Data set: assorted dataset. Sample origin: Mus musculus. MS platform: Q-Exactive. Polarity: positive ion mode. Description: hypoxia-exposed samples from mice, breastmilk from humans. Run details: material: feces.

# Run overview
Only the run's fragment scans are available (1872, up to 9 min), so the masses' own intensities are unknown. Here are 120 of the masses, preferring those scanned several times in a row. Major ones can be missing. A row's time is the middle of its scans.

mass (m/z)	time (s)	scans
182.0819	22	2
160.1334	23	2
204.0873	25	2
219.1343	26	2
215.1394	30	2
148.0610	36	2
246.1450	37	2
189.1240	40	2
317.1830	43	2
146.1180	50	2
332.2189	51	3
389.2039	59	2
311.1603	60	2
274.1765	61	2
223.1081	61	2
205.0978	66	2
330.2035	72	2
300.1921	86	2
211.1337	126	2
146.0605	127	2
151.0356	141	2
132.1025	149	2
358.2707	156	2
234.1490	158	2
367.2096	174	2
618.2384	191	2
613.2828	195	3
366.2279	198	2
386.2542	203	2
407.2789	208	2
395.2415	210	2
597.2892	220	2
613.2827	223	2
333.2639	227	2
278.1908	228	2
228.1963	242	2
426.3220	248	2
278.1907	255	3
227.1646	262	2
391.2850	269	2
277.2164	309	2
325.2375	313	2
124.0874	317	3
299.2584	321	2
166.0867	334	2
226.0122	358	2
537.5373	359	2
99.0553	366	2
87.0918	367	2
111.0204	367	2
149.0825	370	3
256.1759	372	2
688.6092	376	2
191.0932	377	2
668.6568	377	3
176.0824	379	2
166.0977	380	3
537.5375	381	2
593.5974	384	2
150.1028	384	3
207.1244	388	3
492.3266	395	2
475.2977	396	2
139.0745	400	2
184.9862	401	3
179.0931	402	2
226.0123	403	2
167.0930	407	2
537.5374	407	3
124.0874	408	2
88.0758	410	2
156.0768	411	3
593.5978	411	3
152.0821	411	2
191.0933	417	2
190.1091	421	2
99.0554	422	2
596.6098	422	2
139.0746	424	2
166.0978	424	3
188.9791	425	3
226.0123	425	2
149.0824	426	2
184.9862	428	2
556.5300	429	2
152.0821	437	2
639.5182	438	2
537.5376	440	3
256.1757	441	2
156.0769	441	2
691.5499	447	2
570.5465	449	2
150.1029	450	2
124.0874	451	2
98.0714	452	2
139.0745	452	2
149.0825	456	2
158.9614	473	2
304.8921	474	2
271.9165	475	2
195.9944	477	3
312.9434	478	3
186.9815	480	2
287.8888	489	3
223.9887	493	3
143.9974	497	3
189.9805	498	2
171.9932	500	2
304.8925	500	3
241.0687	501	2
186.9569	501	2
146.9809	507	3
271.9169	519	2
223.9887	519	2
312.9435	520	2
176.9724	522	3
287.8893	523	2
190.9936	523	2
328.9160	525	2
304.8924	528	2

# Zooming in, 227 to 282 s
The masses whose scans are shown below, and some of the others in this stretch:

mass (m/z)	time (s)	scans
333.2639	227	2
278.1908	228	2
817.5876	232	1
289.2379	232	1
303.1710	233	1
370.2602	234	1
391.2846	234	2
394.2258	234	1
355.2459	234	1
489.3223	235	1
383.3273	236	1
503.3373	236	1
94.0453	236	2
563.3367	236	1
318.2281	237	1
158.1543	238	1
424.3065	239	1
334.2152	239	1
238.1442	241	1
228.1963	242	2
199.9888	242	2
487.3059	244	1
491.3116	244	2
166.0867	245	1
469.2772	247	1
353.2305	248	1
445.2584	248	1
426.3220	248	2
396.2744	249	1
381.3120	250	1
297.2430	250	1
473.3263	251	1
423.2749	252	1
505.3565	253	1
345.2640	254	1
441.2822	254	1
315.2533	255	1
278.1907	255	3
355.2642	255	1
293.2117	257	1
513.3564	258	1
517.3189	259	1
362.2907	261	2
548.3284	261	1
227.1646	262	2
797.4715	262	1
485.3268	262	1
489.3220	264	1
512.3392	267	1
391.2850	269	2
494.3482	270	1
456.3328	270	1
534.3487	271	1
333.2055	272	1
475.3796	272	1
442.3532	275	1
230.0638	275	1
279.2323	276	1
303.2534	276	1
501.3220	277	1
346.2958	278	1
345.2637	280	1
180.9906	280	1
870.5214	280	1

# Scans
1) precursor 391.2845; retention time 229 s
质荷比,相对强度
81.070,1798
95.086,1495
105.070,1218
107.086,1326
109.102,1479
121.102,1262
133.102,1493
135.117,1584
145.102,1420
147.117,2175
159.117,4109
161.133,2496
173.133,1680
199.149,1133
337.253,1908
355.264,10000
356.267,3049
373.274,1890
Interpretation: C24H39O4+; most likely C24H40O5 as [M+H-H2O]+. No structure assigned. Estimated probability 0.94. Class: Steroids and steroid derivatives.
Peaks: m/z 373.274 C24H37O3+ loss of H2O; m/z 355.264 C24H35O2+ loss of 2 H2O; m/z 337.253 C24H33O+ loss of 3 H2O; m/z 199.149 C15H19+; m/z 173.133 C13H17+; m/z 161.133 C12H17+; m/z 159.117 C12H15+; m/z 147.117 C11H15+; m/z 145.102 C11H13+; m/z 135.117 C10H15+; m/z 133.102 C10H13+; m/z 121.102 C9H13+; m/z 109.102 C8H13+; m/z 107.086 C8H11+; m/z 105.070 C8H9+; m/z 95.086 C7H11+; m/z 81.070 C6H9+
Structure candidates, most likely first: 3alpha,12alpha-Dihydroxy-5beta-chol-8-en-24-oic Acid, CC(CCC(=O)O)C1CCC2C3=C(CC(O)C21C)C1(C)CCC(O)CC1CC3 as [M+H]+ (0.16); cholic acid, CC(CCC(=O)O)C1CCC2C3C(O)CC4CC(O)CCC4(C)C3CC(O)C12C as [M+H-H2O]+ (0.10); avicholic acid, CC(CCC(=O)O)C1C(O)CC2C3C(O)CC4CC(O)CCC4(C)C3CCC21C as [M+H-H2O]+ (0.03); not listed (0.71)

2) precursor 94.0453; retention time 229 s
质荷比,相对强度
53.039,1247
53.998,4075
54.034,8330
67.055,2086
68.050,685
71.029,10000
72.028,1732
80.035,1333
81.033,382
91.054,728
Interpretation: Unknown.

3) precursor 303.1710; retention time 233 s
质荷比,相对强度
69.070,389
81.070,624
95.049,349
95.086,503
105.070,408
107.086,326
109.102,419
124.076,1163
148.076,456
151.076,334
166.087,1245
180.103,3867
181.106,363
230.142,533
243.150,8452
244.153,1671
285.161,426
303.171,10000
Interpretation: C17H23N2O3+; most likely C17H22N2O3 as [M+H]+. No structure assigned. Estimated probability 0.96. Class: Tetrapyrroles and derivatives.
Peaks: m/z 303.171 C17H23N2O3+ precursor; m/z 285.161 C17H21N2O2+ loss of H2O; m/z 243.150 C15H19N2O+ loss of C2H4O2; m/z 180.103 C10H14NO2+; m/z 166.087 C9H12NO2+; m/z 148.076 C9H10NO+; m/z 124.076 C7H10NO+; m/z 109.102 C8H13+; m/z 105.070 C8H9+; m/z 95.086 C7H11+; m/z 95.049 C6H7O+; m/z 81.070 C6H9+; m/z 69.070 C5H9+
Structure candidates for C17H22N2O3 [M+H]+, most likely first: CCC1=C(C)C(=O)NC1=Cc1[nH]c(C)c(CCC(=O)O)c1C (0.16); not listed (0.84)

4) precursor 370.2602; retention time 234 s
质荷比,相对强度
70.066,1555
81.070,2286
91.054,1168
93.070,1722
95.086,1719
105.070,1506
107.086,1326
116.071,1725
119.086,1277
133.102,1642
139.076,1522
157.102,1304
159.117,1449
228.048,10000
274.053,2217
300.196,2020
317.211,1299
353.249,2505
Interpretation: The ion is C20H36NO5+. Estimated probability 0.93.
Peaks: m/z 317.211 C20H29O3+ loss of 2 H2O + NH3; m/z 300.196 C19H26NO2+; m/z 159.117 C12H15+; m/z 157.102 C12H13+; m/z 139.076 C8H11O2+; m/z 133.102 C10H13+; m/z 119.086 C9H11+; m/z 107.086 C8H11+; m/z 105.070 C8H9+; m/z 95.086 C7H11+; m/z 93.070 C7H9+; m/z 91.054 C7H7+; m/z 81.070 C6H9+

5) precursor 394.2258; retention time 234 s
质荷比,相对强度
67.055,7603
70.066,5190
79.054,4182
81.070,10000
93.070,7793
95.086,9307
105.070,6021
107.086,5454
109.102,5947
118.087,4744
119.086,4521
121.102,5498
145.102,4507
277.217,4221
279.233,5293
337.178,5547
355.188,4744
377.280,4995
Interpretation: The ion is C18H36NO6S+. A better scan would help confirm this. Estimated probability 0.95.
Peaks: m/z 145.102 C11H13+; m/z 121.102 C9H13+; m/z 119.086 C9H11+; m/z 109.102 C8H13+; m/z 107.086 C8H11+; m/z 105.070 C8H9+; m/z 95.086 C7H11+; m/z 93.070 C7H9+; m/z 81.070 C6H9+; m/z 79.054 C6H7+; m/z 67.055 C5H7+

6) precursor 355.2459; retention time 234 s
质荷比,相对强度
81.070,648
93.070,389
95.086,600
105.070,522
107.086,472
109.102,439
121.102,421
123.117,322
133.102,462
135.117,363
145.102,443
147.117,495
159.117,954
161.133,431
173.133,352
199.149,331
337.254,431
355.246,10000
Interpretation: Low-mass fragments fit 173.133 C13H17+, 161.133 C12H17+, 159.117 C12H15+, 147.117 C11H15+, 145.102 C11H13+, 135.117 C10H15+, 133.102 C10H13+, 123.117 C9H15+, 121.102 C9H13+, 109.102 C8H13+, 107.086 C8H11+, 105.070 C8H9+, 95.086 C7H11+, 93.070 C7H9+, 81.070 C6H9+.

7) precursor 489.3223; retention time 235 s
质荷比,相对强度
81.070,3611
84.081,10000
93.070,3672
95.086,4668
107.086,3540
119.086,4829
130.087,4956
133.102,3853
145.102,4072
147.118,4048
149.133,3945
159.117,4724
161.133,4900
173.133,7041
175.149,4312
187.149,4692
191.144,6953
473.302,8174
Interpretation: Low-mass fragments fit 173.133 C13H17+, 161.133 C12H17+, 159.117 C12H15+, 149.133 C11H17+, 147.118 C11H15+, 145.102 C11H13+, 133.102 C10H13+, 130.087 C6H12NO2+, 119.086 C9H11+, 107.086 C8H11+, 95.086 C7H11+, 93.070 C7H9+, 84.081 C5H10N+, 81.070 C6H9+. Possible markers: 84.081 (lysine or pipecolate immonium).

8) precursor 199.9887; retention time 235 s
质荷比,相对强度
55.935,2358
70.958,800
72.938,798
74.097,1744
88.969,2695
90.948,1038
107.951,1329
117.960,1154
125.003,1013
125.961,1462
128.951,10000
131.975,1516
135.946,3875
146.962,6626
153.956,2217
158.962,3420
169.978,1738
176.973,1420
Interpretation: Likely inorganic or metal-containing ion. Estimated probability 0.80.

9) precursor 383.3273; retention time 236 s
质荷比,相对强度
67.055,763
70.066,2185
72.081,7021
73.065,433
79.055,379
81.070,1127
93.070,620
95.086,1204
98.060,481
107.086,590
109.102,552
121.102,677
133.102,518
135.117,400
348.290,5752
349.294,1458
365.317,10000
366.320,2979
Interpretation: C22H43N2O3+; most likely C22H42N2O3 as [M+H]+. No structure assigned. Estimated probability 0.97.
Peaks: m/z 365.317 C22H41N2O2+ loss of H2O; m/z 348.290 C22H38NO2+ loss of H2O + NH3; m/z 135.117 C10H15+; m/z 133.102 C10H13+; m/z 121.102 C9H13+; m/z 109.102 C8H13+; m/z 107.086 C8H11+; m/z 98.060 C5H8NO+; m/z 95.086 C7H11+; m/z 93.070 C7H9+; m/z 81.070 C6H9+; m/z 73.065 C4H9O+; m/z 72.081 C4H10N+; m/z 70.066 C4H8N+; m/z 67.055 C5H7+

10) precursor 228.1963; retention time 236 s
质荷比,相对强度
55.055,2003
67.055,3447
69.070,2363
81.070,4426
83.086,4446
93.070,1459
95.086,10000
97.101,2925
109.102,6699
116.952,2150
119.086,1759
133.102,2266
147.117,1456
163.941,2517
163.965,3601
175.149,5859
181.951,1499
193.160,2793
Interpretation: The ion is C13H26NO2+. Estimated probability 1.00.
Peaks: m/z 193.160 C13H21O+ loss of H2O + NH3; m/z 175.149 C13H19+ loss of 2 H2O + NH3; m/z 147.117 C11H15+; m/z 133.102 C10H13+; m/z 119.086 C9H11+; m/z 109.102 C8H13+; m/z 97.101 C7H13+; m/z 95.086 C7H11+; m/z 93.070 C7H9+; m/z 83.086 C6H11+; m/z 81.070 C6H9+; m/z 69.070 C5H9+; m/z 67.055 C5H7+; m/z 55.055 C4H7+

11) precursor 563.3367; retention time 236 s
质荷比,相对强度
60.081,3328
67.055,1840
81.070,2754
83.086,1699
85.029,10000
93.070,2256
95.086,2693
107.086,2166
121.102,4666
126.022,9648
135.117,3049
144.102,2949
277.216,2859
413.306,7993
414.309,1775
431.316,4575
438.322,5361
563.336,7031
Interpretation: C27H51N2O8S+; most likely C27H50N2O8S as [M+H]+. No structure assigned. Estimated probability 0.93.
Peaks: m/z 563.336 C27H51N2O8S+ precursor; m/z 438.322 C25H44NO5+; m/z 277.216 C18H29O2+; m/z 144.102 C7H14NO2+; m/z 135.117 C10H15+; m/z 126.022 C2H8NO3S+; m/z 121.102 C9H13+; m/z 107.086 C8H11+; m/z 95.086 C7H11+; m/z 93.070 C7H9+; m/z 85.029 C4H5O2+; m/z 83.086 C6H11+; m/z 81.070 C6H9+; m/z 67.055 C5H7+; m/z 60.081 C3H10N+
Structure candidates for C27H50N2O8S [M+H]+, most likely first: C[N+](C)(C)CC(CC(=O)[O-])OC(=O)CCCCCCCC=CCCCCCCCC(=O)NCCS(=O)(=O)O (in silico) (0.19); not listed (0.81)

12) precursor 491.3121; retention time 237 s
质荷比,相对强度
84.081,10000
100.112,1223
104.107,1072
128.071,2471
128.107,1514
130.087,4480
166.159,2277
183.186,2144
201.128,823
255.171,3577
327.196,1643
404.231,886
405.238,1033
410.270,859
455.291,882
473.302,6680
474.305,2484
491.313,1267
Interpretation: Best ion formula, uncertain: C27H43N2O6+. Estimated probability 0.77.
Peaks: m/z 491.313 C27H43N2O6+ precursor; m/z 473.302 C27H41N2O5+ loss of H2O; m/z 455.291 C27H39N2O4+ loss of 2 H2O; m/z 410.270 C26H36NO3+; m/z 405.238 C22H33N2O5+ loss of C5H10O; m/z 327.196 C21H27O3+; m/z 255.171 C13H23N2O3+; m/z 201.128 C14H17O+; m/z 183.186 C11H23N2+; m/z 166.159 C11H20N+; m/z 130.087 C6H12NO2+; m/z 128.107 C7H14NO+; m/z 128.071 C6H10NO2+; m/z 104.107 C5H14NO+; m/z 100.112 C6H14N+; m/z 84.081 C5H10N+

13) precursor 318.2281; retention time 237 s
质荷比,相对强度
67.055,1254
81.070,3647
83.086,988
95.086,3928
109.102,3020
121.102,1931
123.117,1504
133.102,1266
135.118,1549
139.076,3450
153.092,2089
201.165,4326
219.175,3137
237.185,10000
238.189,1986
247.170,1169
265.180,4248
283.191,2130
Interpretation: C16H32NO5+; most likely C16H28O5 as [M+NH4]+. No structure assigned. Estimated probability 0.99.
Peaks: m/z 283.191 C16H27O4+ loss of H2O + NH3; m/z 265.180 C16H25O3+ loss of 2 H2O + NH3; m/z 247.170 C16H23O2+; m/z 237.185 C15H25O2+; m/z 219.175 C15H23O+; m/z 201.165 C15H21+; m/z 153.092 C9H13O2+; m/z 139.076 C8H11O2+; m/z 135.118 C10H15+; m/z 133.102 C10H13+; m/z 123.117 C9H15+; m/z 121.102 C9H13+; m/z 109.102 C8H13+; m/z 95.086 C7H11+; m/z 83.086 C6H11+; m/z 81.070 C6H9+; m/z 67.055 C5H7+

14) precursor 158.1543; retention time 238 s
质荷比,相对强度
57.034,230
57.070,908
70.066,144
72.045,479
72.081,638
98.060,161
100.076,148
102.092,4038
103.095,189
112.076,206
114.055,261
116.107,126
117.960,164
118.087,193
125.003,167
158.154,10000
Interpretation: C9H20NO+; most likely C9H19NO as [M+H]+. No structure assigned. Estimated probability 0.92.
Peaks: m/z 158.154 C9H20NO+ precursor; m/z 102.092 C5H12NO+ loss of C4H8; m/z 72.081 C4H10N+ loss of C5H10O; m/z 72.045 C3H6NO+ loss of C6H14; m/z 57.070 C4H9+; m/z 57.034 C3H5O+

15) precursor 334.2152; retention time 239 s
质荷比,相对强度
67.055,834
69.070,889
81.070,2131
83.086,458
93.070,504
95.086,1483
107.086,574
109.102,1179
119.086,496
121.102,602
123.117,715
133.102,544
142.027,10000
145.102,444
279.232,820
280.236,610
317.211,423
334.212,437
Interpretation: Low-mass fragments fit 133.102 C10H13+, 123.117 C9H15+, 121.102 C9H13+, 109.102 C8H13+, 107.086 C8H11+, 95.086 C7H11+, 93.070 C7H9+, 81.070 C6H9+, 69.070 C5H9+, 67.055 C5H7+.

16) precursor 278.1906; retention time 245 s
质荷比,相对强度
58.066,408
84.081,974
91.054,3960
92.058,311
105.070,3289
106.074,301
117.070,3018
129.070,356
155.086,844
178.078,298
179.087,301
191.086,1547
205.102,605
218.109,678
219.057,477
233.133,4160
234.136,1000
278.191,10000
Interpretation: The ion is C20H24N+. Estimated probability 1.00. Class: Dibenzocycloheptenes.
Peaks: m/z 278.191 C20H24N+ precursor; m/z 233.133 C18H17+ loss of C2H7N; m/z 218.109 C17H14+•; m/z 205.102 C16H13+ loss of C4H11N; m/z 191.086 C15H11+ loss of C5H13N; m/z 179.087 C14H11+ loss of C6H13N; m/z 155.086 C12H11+; m/z 129.070 C10H9+; m/z 117.070 C9H9+; m/z 105.070 C8H9+; m/z 91.054 C7H7+; m/z 84.081 C5H10N+; m/z 58.066 C3H8N+

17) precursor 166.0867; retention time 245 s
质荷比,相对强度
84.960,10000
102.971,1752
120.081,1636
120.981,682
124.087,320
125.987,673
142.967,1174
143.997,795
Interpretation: The ion is C9H12NO2+. Some main peaks are unassigned, so the spectrum may be mixed.

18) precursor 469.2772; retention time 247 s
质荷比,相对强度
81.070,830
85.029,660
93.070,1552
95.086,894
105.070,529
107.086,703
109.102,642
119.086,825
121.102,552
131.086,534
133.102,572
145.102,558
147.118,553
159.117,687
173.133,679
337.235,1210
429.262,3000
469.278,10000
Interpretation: Mass differences fit C5H8O4 to 337.235. Low-mass fragments fit 173.133 C13H17+, 159.117 C12H15+, 147.118 C11H15+, 145.102 C11H13+, 133.102 C10H13+, 131.086 C10H11+, 121.102 C9H13+, 119.086 C9H11+, 109.102 C8H13+, 107.086 C8H11+, 105.070 C8H9+, 95.086 C7H11+, 93.070 C7H9+, 85.029 C4H5O2+, 81.070 C6H9+.

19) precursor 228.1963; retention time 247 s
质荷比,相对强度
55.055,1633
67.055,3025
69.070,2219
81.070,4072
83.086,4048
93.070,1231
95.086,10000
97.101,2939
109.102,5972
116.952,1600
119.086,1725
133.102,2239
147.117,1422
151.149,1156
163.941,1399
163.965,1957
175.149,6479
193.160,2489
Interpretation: The ion is C13H26NO2+. Estimated probability 1.00.
Peaks: m/z 193.160 C13H21O+ loss of H2O + NH3; m/z 175.149 C13H19+ loss of 2 H2O + NH3; m/z 151.149 C11H19+ loss of C2H7NO2; m/z 147.117 C11H15+; m/z 133.102 C10H13+; m/z 119.086 C9H11+; m/z 109.102 C8H13+; m/z 97.101 C7H13+; m/z 95.086 C7H11+; m/z 93.070 C7H9+; m/z 83.086 C6H11+; m/z 81.070 C6H9+; m/z 69.070 C5H9+; m/z 67.055 C5H7+; m/z 55.055 C4H7+

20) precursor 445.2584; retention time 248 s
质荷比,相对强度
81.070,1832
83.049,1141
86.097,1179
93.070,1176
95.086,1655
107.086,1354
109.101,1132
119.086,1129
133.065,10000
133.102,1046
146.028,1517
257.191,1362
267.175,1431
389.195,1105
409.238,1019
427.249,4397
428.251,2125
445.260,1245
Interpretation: The ion is best explained as C26H37O6+.
Peaks: m/z 445.260 C26H37O6+ precursor; m/z 427.249 C26H35O5+ loss of H2O; m/z 409.238 C26H33O4+ loss of 2 H2O; m/z 267.175 C19H23O+; m/z 257.191 C18H25O+; m/z 133.102 C10H13+; m/z 133.065 C9H9O+; m/z 119.086 C9H11+; m/z 109.101 C8H13+; m/z 107.086 C8H11+; m/z 95.086 C7H11+; m/z 93.070 C7H9+; m/z 83.049 C5H7O+; m/z 81.070 C6H9+

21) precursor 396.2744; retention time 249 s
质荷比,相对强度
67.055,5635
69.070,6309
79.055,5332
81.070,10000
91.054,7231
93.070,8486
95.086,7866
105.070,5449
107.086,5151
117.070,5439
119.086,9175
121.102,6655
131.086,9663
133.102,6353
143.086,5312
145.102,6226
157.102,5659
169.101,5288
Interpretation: The ion is C22H38NO5+. Estimated probability 1.00.
Peaks: m/z 169.101 C13H13+; m/z 157.102 C12H13+; m/z 145.102 C11H13+; m/z 143.086 C11H11+; m/z 133.102 C10H13+; m/z 131.086 C10H11+; m/z 121.102 C9H13+; m/z 119.086 C9H11+; m/z 117.070 C9H9+; m/z 107.086 C8H11+; m/z 105.070 C8H9+; m/z 95.086 C7H11+; m/z 93.070 C7H9+; m/z 91.054 C7H7+; m/z 81.070 C6H9+; m/z 79.055 C6H7+; m/z 69.070 C5H9+; m/z 67.055 C5H7+

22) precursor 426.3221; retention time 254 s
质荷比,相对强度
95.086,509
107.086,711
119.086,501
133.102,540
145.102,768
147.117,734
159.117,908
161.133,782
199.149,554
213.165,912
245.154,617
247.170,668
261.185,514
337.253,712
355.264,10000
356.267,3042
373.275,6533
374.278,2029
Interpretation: Putatively cholic acid (C24H40O5, [M+NH4]+): CC(CCC(=O)O)C1CCC2C3C(O)CC4CC(O)CCC4(C)C3CC(O)C12C. Compound class: Lipids and lipid-like molecules / Steroids and steroid derivatives.
Peaks: m/z 373.275 C24H37O3+ loss of 2 H2O + NH3; m/z 355.264 C24H35O2+; m/z 337.253 C24H33O+; m/z 213.165 C16H21+; m/z 199.149 C15H19+; m/z 161.133 C12H17+; m/z 159.117 C12H15+; m/z 147.117 C11H15+; m/z 145.102 C11H13+; m/z 133.102 C10H13+; m/z 119.086 C9H11+; m/z 107.086 C8H11+; m/z 95.086 C7H11+

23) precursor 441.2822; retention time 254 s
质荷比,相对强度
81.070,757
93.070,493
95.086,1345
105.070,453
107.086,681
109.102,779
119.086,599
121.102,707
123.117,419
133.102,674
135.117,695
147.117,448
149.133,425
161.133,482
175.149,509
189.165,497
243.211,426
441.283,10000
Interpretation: Low-mass fragments fit 161.133 C12H17+, 149.133 C11H17+, 147.117 C11H15+, 135.117 C10H15+, 133.102 C10H13+, 123.117 C9H15+, 121.102 C9H13+, 119.086 C9H11+, 109.102 C8H13+, 107.086 C8H11+, 105.070 C8H9+, 95.086 C7H11+, 93.070 C7H9+, 81.070 C6H9+.

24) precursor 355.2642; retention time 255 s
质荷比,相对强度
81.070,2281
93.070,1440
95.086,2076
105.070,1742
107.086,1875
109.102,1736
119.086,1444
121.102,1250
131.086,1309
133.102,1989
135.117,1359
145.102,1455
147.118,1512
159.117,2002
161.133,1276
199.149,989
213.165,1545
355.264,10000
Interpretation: Low-mass fragments fit 161.133 C12H17+, 159.117 C12H15+, 147.118 C11H15+, 145.102 C11H13+, 135.117 C10H15+, 133.102 C10H13+, 131.086 C10H11+, 121.102 C9H13+, 119.086 C9H11+, 109.102 C8H13+, 107.086 C8H11+, 105.070 C8H9+, 95.086 C7H11+, 93.070 C7H9+, 81.070 C6H9+.

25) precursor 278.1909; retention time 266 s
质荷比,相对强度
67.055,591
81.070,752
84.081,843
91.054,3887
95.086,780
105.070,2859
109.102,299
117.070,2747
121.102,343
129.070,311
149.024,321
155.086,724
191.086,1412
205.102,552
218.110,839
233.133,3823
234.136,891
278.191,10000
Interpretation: C20H23N, [M+H]+: Amitriptyline or an isomer (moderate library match). CN(C)CCC=C1c2ccccc2CCc2ccccc21. Belongs to Benzenoids / Dibenzocycloheptenes.
Peaks: m/z 278.191 C20H24N+ precursor; m/z 233.133 C18H17+ loss of C2H7N; m/z 218.110 C17H14+•; m/z 205.102 C16H13+ loss of C4H11N; m/z 191.086 C15H11+ loss of C5H13N; m/z 155.086 C12H11+; m/z 129.070 C10H9+; m/z 117.070 C9H9+; m/z 105.070 C8H9+; m/z 91.054 C7H7+; m/z 84.081 C5H10N+

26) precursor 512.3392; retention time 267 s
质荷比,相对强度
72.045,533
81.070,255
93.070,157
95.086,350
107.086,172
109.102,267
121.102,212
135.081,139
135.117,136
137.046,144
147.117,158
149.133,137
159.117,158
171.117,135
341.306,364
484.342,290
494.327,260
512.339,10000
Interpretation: Ranked ion formulas (unconfirmed): C31H46NO5+, score 0.79. Under C31H46NO5+: fragment formulas: 494.327 C31H44NO4+, 484.342 C30H46NO4+, 341.306 C21H41O3+, 171.117 C13H15+, 159.117 C12H15+, 149.133 C11H17+, 147.117 C11H15+, 135.117 C10H15+, 135.081 C9H11O+, 121.102 C9H13+, 109.102 C8H13+, 107.086 C8H11+, 95.086 C7H11+, 93.070 C7H9+, 81.070 C6H9+, 72.045 C3H6NO+.

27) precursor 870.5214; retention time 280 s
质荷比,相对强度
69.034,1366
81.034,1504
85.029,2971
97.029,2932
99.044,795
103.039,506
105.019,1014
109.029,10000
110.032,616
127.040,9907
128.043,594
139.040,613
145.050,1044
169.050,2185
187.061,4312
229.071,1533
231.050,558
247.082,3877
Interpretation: C45H76NO15+; most likely C45H72O15 as [M+NH4]+. No structure assigned. Estimated probability 0.89. Class: Prenol lipids.
Peaks: m/z 247.082 C10H15O7+; m/z 231.050 C9H11O7+; m/z 229.071 C10H13O6+; m/z 187.061 C8H11O5+; m/z 169.050 C8H9O4+; m/z 145.050 C6H9O4+; m/z 139.040 C7H7O3+; m/z 127.040 C6H7O3+; m/z 109.029 C6H5O2+; m/z 105.019 C3H5O4+; m/z 103.039 C4H7O3+; m/z 99.044 C5H7O2+; m/z 97.029 C5H5O2+; m/z 85.029 C4H5O2+; m/z 81.034 C5H5O+; m/z 69.034 C4H5O+

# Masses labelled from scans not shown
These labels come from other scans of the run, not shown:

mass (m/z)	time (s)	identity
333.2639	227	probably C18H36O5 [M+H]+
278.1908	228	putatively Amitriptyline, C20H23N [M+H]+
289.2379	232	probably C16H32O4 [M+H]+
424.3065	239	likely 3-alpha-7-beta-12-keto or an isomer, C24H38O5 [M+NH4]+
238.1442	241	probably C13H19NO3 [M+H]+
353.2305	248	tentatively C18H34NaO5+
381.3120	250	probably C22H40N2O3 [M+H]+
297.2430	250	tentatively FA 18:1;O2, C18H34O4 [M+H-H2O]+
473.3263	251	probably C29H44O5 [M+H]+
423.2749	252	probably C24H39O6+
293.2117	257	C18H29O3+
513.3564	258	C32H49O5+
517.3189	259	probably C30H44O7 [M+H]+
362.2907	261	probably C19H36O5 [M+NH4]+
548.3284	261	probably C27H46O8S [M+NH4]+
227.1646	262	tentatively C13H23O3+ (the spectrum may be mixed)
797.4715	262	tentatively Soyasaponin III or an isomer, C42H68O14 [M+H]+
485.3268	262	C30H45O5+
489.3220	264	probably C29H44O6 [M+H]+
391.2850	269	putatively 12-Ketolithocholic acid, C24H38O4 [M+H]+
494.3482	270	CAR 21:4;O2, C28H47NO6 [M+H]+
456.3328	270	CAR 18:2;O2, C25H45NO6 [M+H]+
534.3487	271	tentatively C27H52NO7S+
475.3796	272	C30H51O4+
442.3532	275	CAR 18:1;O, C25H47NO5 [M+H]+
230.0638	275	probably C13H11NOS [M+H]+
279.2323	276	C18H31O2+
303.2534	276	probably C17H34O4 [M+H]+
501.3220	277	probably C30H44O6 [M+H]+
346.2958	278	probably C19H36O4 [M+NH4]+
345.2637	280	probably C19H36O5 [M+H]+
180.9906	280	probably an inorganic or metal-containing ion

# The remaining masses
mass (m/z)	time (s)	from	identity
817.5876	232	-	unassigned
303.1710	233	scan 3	probably C17H22N2O3 [M+H]+
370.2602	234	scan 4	C20H36NO5+
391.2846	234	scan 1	probably C24H40O5 [M+H-H2O]+
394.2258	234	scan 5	probably C18H36NO6S+
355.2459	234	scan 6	unassigned
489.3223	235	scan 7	unassigned
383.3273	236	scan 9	probably C22H42N2O3 [M+H]+
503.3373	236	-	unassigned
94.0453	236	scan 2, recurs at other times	unassigned (perhaps background, or a peak's tail)
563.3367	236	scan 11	probably C27H50N2O8S [M+H]+
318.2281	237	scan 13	probably C16H28O5 [M+NH4]+
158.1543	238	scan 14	probably C9H19NO [M+H]+
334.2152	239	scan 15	unassigned
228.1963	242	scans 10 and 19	C13H26NO2+
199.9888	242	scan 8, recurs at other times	probably an inorganic or metal-containing ion (perhaps background, or a peak's tail)
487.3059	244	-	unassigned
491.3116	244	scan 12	tentatively C27H43N2O6+
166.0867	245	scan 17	probably C9H12NO2+ (the spectrum may be mixed)
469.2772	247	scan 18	unassigned
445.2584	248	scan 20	C26H37O6+
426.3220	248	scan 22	putatively cholic acid, C24H40O5 [M+NH4]+
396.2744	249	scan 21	C22H38NO5+
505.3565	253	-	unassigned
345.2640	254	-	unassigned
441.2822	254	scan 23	unassigned
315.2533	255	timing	probably [M+H]+ of the molecule that gives 297.2430 (tentatively FA 18:1;O2)
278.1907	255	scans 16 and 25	tentatively Amitriptyline or an isomer, C20H23N [M+H]+
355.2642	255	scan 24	unassigned
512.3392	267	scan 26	unassigned
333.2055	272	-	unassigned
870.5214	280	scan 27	probably C45H72O15 [M+NH4]+

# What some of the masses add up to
- At 250 s, 2 masses probably come from one molecule, tentatively FA 18:1;O2 (C18H34O4): 297.2430 [M+H-H2O]+ and 315.2533 [M+H]+.